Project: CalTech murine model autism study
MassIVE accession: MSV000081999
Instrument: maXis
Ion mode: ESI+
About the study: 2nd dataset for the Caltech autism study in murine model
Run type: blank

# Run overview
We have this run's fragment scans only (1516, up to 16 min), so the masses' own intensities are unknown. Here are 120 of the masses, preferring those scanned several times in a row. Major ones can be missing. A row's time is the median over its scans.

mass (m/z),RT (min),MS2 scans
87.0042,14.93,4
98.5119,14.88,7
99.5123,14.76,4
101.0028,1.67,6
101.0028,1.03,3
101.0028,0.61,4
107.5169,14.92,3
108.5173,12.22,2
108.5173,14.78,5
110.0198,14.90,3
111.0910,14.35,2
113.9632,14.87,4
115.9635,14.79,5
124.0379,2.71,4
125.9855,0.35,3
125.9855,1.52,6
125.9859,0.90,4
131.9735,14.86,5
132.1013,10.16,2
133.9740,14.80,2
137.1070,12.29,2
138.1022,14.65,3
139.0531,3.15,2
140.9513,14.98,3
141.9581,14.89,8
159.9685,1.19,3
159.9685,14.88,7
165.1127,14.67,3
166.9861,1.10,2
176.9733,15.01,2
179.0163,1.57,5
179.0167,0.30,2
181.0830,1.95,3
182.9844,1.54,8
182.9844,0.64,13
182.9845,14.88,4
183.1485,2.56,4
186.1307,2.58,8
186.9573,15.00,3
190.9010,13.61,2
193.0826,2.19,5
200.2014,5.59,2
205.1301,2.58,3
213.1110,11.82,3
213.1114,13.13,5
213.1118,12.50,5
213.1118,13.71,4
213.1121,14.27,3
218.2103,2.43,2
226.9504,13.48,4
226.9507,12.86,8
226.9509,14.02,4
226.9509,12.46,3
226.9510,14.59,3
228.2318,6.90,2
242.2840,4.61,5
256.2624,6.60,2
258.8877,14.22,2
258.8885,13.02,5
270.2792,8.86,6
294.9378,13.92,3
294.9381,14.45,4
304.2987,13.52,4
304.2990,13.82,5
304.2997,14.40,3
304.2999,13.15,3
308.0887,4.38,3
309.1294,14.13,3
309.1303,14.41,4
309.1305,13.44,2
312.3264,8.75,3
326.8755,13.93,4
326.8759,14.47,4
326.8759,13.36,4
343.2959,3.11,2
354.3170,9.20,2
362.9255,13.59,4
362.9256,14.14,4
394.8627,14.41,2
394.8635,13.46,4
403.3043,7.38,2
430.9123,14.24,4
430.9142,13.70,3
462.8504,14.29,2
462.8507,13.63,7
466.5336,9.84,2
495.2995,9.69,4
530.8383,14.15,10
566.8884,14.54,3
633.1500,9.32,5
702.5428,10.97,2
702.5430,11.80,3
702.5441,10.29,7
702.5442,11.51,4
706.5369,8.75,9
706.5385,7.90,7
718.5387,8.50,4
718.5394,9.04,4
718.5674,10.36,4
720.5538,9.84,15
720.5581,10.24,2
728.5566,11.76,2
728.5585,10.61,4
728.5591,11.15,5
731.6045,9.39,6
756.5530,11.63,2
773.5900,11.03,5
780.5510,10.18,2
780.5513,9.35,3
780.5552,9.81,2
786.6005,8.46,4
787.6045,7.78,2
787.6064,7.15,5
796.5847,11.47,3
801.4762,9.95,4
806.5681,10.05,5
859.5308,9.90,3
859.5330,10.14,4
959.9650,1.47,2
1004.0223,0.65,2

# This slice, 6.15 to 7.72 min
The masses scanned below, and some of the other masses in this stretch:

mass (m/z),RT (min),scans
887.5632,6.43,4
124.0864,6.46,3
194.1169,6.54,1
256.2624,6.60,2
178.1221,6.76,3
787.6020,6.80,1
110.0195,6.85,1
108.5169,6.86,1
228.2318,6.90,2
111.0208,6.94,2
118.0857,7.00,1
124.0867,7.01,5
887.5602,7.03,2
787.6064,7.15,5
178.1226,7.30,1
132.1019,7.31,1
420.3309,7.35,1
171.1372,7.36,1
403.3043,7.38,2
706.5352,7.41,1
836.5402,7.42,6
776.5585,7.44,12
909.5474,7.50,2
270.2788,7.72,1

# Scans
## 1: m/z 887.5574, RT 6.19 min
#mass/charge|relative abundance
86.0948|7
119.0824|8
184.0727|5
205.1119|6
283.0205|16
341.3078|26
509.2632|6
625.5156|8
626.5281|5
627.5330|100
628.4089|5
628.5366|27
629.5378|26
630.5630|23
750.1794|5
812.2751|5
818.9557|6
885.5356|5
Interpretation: A weak lead: PI 38:4, C47H83O13P, [M+H]+. This scan alone may not settle the call. (p = 0.67).
Assigned peaks: 283.0205: C8H12O9P+; 509.2632: C27H42O7P+; 627.5330: C41H71O4+

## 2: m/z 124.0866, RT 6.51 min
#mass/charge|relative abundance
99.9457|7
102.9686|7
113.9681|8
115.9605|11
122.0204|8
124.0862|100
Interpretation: Likely formula C6H9N3 ([M+H]+, ion C6H10N3+).

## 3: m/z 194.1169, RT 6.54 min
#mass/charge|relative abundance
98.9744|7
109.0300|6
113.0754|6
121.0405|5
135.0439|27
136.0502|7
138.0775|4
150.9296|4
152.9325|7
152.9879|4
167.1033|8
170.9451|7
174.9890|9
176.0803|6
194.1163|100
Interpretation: Best ion formula, uncertain: C11H16NO2+.

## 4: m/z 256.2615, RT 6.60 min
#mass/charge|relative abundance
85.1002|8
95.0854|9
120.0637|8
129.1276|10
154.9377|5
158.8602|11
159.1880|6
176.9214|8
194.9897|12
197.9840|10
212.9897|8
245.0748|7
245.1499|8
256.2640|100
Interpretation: Best ion formula, uncertain: C16H34NO+. This scan alone may not settle the call.

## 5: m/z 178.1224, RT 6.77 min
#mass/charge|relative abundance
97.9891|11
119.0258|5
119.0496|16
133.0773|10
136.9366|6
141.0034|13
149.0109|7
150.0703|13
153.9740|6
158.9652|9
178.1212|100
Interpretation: Best ion formula, uncertain: C11H16NO+.

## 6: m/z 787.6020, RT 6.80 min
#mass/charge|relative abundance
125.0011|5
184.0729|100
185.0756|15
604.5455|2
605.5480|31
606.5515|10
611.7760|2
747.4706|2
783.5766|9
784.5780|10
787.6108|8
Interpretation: Composition C44H85NO8P+; not identified further. (p = 0.94) Class: Glycerophospholipids. The selected precursor is its M+1 isotope peak.

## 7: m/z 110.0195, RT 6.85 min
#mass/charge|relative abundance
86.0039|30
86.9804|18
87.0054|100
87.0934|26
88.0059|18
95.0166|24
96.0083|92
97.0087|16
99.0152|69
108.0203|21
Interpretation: Reads as inorganic or metal-containing ion. (p = 0.81)

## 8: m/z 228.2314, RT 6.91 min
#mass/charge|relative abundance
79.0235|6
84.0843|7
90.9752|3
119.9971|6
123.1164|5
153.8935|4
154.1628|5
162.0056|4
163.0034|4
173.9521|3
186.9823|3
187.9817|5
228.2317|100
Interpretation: Best ion formula, uncertain: C14H30NO+. This scan alone may not settle the call.

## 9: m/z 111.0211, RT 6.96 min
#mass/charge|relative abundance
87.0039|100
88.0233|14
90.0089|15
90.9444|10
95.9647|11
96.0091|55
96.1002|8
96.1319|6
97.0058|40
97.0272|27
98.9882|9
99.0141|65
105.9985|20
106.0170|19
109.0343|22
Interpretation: Best ion formula, uncertain: C2H8O3P+. This scan alone may not settle the call. Some main peaks are unassigned, so the spectrum may be mixed.

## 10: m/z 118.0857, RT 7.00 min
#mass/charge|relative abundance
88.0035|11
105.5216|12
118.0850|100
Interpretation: Composition C5H12NO2+; not identified further. This scan alone may not settle the call.

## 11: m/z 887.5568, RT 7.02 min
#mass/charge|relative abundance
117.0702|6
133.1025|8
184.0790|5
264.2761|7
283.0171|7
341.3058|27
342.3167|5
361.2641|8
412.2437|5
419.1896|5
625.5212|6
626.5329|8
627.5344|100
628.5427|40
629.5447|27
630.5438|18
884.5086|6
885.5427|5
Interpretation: A weak lead: PI 38:4, C47H83O13P, [M+H]+. This scan alone may not settle the call. (p = 0.54).
Assigned peaks: 117.0702: C9H9+; 283.0171: C15H8O4P+; 341.3058: C21H41O3+; 625.5212: C41H69O4+; 627.5344: C41H71O4+

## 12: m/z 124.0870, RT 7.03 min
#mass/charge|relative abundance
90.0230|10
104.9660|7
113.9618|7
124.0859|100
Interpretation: Best ion formula, uncertain: C6H10N3+.

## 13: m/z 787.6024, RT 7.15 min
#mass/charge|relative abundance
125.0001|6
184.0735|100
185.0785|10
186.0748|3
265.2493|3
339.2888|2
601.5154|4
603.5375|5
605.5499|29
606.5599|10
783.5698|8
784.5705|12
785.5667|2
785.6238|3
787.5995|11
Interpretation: Best ion formula, uncertain: C44H85NO8P+. The selected precursor is its M+1 isotope peak. (p = 0.81)

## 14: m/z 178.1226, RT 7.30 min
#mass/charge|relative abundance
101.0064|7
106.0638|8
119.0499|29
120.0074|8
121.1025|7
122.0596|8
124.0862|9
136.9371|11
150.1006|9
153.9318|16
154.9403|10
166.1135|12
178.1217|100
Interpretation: Likely formula C11H15NO ([M+H]+, ion C11H16NO+).

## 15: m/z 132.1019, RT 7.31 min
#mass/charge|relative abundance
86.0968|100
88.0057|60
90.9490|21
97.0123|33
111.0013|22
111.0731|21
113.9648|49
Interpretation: Likely formula C6H13NO2 ([M+H]+, ion C6H14NO2+).

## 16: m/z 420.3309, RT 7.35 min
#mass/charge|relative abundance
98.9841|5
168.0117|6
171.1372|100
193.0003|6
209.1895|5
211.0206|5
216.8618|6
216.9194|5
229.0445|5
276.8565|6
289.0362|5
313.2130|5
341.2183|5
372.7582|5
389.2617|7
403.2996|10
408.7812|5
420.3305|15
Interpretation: Likely Triethylene glycol bis(2-ethylhexanoate), CCCCC(CC)C(=O)OCCOCCOCCOC(=O)C(CC)CCCC or a close isomer (C22H42O6, [M+NH4]+). (p = 0.75).
Structure candidates for C22H42O6 [M+NH4]+, most likely first: 43% Triethylene glycol bis(2-ethylhexanoate), CCCCC(CC)C(=O)OCCOCCOCCOC(=O)C(CC)CCCC; 3% 2-[2-(2-octanoyloxyethoxy)ethoxy]ethyl octanoate, CCCCCCCC(=O)OCCOCCOCCOC(=O)CCCCCCC; 54% something else
Assigned peaks: 171.1372: C10H19O2+; 209.1895: C14H25O+; 420.3305: C22H46NO6+ (precursor)

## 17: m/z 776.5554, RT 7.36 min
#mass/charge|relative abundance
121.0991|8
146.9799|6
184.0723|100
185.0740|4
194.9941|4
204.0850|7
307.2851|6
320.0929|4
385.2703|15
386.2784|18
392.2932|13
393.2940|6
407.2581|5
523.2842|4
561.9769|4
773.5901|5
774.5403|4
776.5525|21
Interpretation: Best ion formula, uncertain: C45H79NO7P+. (p = 0.69). Class: Glycerophospholipids.
Assigned peaks: 184.0723: C5H15NO4P+; 386.2784: C21H41NO3P+; 523.2842: C28H44O7P+; 776.5525: C45H79NO7P+ (precursor)

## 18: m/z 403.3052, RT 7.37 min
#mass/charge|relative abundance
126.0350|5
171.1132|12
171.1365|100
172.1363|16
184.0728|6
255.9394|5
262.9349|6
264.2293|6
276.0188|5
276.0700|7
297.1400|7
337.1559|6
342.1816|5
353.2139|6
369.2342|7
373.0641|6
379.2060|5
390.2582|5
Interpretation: Appears at about the same time as scan 16, and the two masses fit one molecule, C22H42O6, as [M+NH4]+ there and [M+H]+ here. [M+H]+ of C22H42O6; a weak lead is Triethylene glycol bis(2-ethylhexanoate), CCCCC(CC)C(=O)OCCOCCOCCOC(=O)C(CC)CCCC or something close to it. (p = 0.58).
Structure candidates for C22H42O6 [M+H]+, most likely first: 15% Triethylene glycol bis(2-ethylhexanoate), CCCCC(CC)C(=O)OCCOCCOCCOC(=O)C(CC)CCCC; 85% something else
Assigned peaks: 171.1365: C10H19O2+

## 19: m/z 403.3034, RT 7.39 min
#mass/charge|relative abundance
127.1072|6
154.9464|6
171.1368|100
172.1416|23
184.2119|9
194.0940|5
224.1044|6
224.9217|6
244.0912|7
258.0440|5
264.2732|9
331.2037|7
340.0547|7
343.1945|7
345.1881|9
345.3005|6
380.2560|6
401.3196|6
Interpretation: Elutes with scan 16, and the two masses fit one molecule, C22H42O6, as [M+NH4]+ there and [M+H]+ here. [M+H]+ of C22H42O6; a weak lead is Triethylene glycol bis(2-ethylhexanoate), CCCCC(CC)C(=O)OCCOCCOCCOC(=O)C(CC)CCCC or something close to it. (p = 0.53).
Structure candidates for C22H42O6 [M+H]+, most likely first: 18% Triethylene glycol bis(2-ethylhexanoate), CCCCC(CC)C(=O)OCCOCCOCCOC(=O)C(CC)CCCC; 82% something else
Assigned peaks: 171.1368: C10H19O2+; 345.3005: C20H41O4+ (C2H2O2 lost)

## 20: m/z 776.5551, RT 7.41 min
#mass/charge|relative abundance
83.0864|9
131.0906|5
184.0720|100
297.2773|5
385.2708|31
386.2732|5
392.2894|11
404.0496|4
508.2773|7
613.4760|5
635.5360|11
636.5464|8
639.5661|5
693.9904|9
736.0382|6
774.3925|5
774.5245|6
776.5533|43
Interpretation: Best ion formula, uncertain: C45H79NO7P+. (p = 0.75). Class: Glycerophospholipids.
Assigned peaks: 83.0864: C6H11+; 184.0720: C5H15NO4P+; 297.2773: C19H37O2+; 392.2894: C20H43NO4P+; 508.2773: C27H43NO6P+; 636.5464: C39H75NO3P+ (C6H4O4 lost); 776.5533: C45H79NO7P+ (precursor)

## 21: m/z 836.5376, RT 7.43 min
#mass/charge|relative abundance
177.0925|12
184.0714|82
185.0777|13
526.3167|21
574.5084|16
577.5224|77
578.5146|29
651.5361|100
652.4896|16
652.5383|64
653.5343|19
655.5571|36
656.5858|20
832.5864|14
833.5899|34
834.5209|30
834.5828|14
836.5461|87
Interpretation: Likely formula C46H78NO10P ([M+H]+, ion C46H79NO10P+). (p = 0.91). Class: Glycerophospholipids. This scan alone may not settle the call.
Assigned peaks: 578.5146: C36H68NO4+; 653.5343: C39H73O7+ (C7H6NO3P lost); 836.5461: C46H79NO10P+ (precursor)

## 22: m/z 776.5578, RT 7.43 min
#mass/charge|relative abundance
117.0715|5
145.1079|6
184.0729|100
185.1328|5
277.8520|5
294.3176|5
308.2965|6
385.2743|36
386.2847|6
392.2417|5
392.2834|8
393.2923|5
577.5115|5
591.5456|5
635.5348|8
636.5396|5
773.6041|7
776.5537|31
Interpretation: Best ion formula, uncertain: C45H79NO7P+. (p = 0.84). Class: Glycerophospholipids.
Assigned peaks: 184.0729: C5H15NO4P+; 185.1328: C14H17+; 308.2965: C20H38NO+; 385.2743: C25H37O3+; 386.2847: C28H36N+; 776.5537: C45H79NO7P+ (precursor)

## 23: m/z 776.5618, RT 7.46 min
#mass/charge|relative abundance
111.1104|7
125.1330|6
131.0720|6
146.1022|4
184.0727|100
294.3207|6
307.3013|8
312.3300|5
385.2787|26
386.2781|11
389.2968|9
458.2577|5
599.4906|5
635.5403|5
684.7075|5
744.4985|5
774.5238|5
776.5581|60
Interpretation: Best ion formula, uncertain: C45H79NO7P+. (p = 0.75).
Assigned peaks: 125.1330: C9H17+; 184.0727: C5H15NO4P+; 307.3013: C21H39O+; 386.2781: C21H41NO3P+; 635.5403: C43H71O3+ (C2H8NO4P lost); 776.5581: C45H79NO7P+ (precursor)

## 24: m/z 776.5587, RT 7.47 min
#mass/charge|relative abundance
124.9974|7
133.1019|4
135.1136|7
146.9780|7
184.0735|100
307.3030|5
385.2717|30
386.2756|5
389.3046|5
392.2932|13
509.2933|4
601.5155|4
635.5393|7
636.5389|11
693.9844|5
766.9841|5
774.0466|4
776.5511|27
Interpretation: Best ion formula, uncertain: C45H79NO7P+. (p = 0.85).
Assigned peaks: 133.1019: C10H13+; 184.0735: C5H15NO4P+; 389.3046: C25H41O3+; 601.5155: C39H69O4+ (C6H10NO3P lost); 635.5393: C43H71O3+ (C2H8NO4P lost); 776.5511: C45H79NO7P+ (precursor)

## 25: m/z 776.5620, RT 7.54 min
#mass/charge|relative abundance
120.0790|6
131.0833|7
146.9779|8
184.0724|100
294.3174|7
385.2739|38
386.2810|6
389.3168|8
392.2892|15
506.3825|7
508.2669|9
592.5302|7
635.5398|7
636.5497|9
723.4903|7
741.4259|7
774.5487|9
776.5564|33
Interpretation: Best ion formula, uncertain: C45H79NO7P+. (p = 0.71). Class: Glycerophospholipids.
Assigned peaks: 184.0724: C5H15NO4P+; 385.2739: C25H37O3+; 392.2892: C20H43NO4P+; 592.5302: C37H70NO4+ (C8H9O3P lost); 635.5398: C43H71O3+ (C2H8NO4P lost); 776.5564: C45H79NO7P+ (precursor)

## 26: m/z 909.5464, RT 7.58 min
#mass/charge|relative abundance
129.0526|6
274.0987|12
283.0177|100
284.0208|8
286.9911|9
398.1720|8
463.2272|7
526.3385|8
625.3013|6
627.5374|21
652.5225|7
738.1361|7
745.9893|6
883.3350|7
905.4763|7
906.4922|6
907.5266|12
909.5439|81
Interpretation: Likely the lipid PI 38:4 (C47H83O13P, [M+Na]+). (p = 0.75).
Assigned peaks: 129.0526: C4H10NaO3+; 283.0177: C6H13NaO9P+; 625.3013: C28H50O13P+; 627.5374: C41H71O4+; 909.5439: C47H83NaO13P+ (precursor)

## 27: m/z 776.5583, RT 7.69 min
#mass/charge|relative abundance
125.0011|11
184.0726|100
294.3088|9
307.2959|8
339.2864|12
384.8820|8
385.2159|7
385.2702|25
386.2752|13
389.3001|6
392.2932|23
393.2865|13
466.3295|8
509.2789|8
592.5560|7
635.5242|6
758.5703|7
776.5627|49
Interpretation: Best ion formula, uncertain: C45H79NO7P+. (p = 0.84).
Assigned peaks: 184.0726: C5H15NO4P+; 339.2864: C21H39O3+; 776.5627: C45H79NO7P+ (precursor)

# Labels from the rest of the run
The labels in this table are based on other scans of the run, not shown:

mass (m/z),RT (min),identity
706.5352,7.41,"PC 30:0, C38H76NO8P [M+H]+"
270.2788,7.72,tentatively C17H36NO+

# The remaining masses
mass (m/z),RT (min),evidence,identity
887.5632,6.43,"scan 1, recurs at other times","tentatively PI 38:4, C47H83O13P [M+H]+ (perhaps background, or a peak's tail)"
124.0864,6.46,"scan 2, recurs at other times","probably C6H9N3 [M+H]+ (perhaps background, or a peak's tail)"
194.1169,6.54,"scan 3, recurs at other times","tentatively C11H16NO2+ (perhaps background, or a peak's tail)"
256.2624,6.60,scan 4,tentatively C16H34NO+
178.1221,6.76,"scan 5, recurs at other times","tentatively C11H16NO+ (perhaps background, or a peak's tail)"
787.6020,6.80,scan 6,perhaps an isotope peak of C44H85NO8P+
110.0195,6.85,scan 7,probably an inorganic or metal-containing ion
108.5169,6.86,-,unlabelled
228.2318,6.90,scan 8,tentatively C14H30NO+
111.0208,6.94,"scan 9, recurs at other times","tentatively C2H8O3P+ (the spectrum may be mixed) (perhaps background, or a peak's tail)"
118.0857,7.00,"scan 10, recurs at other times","probably C5H12NO2+ (perhaps background, or a peak's tail)"
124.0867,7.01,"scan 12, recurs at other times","tentatively C6H10N3+ (perhaps background, or a peak's tail)"
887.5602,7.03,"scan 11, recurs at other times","tentatively PI 38:4, C47H83O13P [M+H]+ (perhaps background, or a peak's tail)"
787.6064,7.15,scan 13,perhaps an isotope peak of C44H85NO8P+
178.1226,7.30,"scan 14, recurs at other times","probably C11H15NO [M+H]+ (perhaps background, or a peak's tail)"
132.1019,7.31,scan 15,probably C6H13NO2 [M+H]+
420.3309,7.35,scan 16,"likely Triethylene glycol bis(2-ethylhexanoate) or an isomer, C22H42O6 [M+NH4]+, usually a lab contaminant"
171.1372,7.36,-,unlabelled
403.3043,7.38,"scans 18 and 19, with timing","probably [M+H]+ of the molecule that gives 420.3309 (likely Triethylene glycol bis(2-ethylhexanoate) or an isomer), usually a lab contaminant"
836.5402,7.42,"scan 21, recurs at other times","probably C46H78NO10P [M+H]+ (perhaps background, or a peak's tail)"
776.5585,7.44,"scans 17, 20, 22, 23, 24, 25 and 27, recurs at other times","tentatively C45H79NO7P+ (perhaps background, or a peak's tail)"
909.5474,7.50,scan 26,"likely PI 38:4, C47H83O13P [M+Na]+"

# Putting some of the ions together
- At 7.35 min, 2 masses probably come from one molecule, likely Triethylene glycol bis(2-ethylhexanoate) or an isomer (C22H42O6), usually a lab contaminant: 420.3309 [M+NH4]+ and 403.3043 [M+H]+.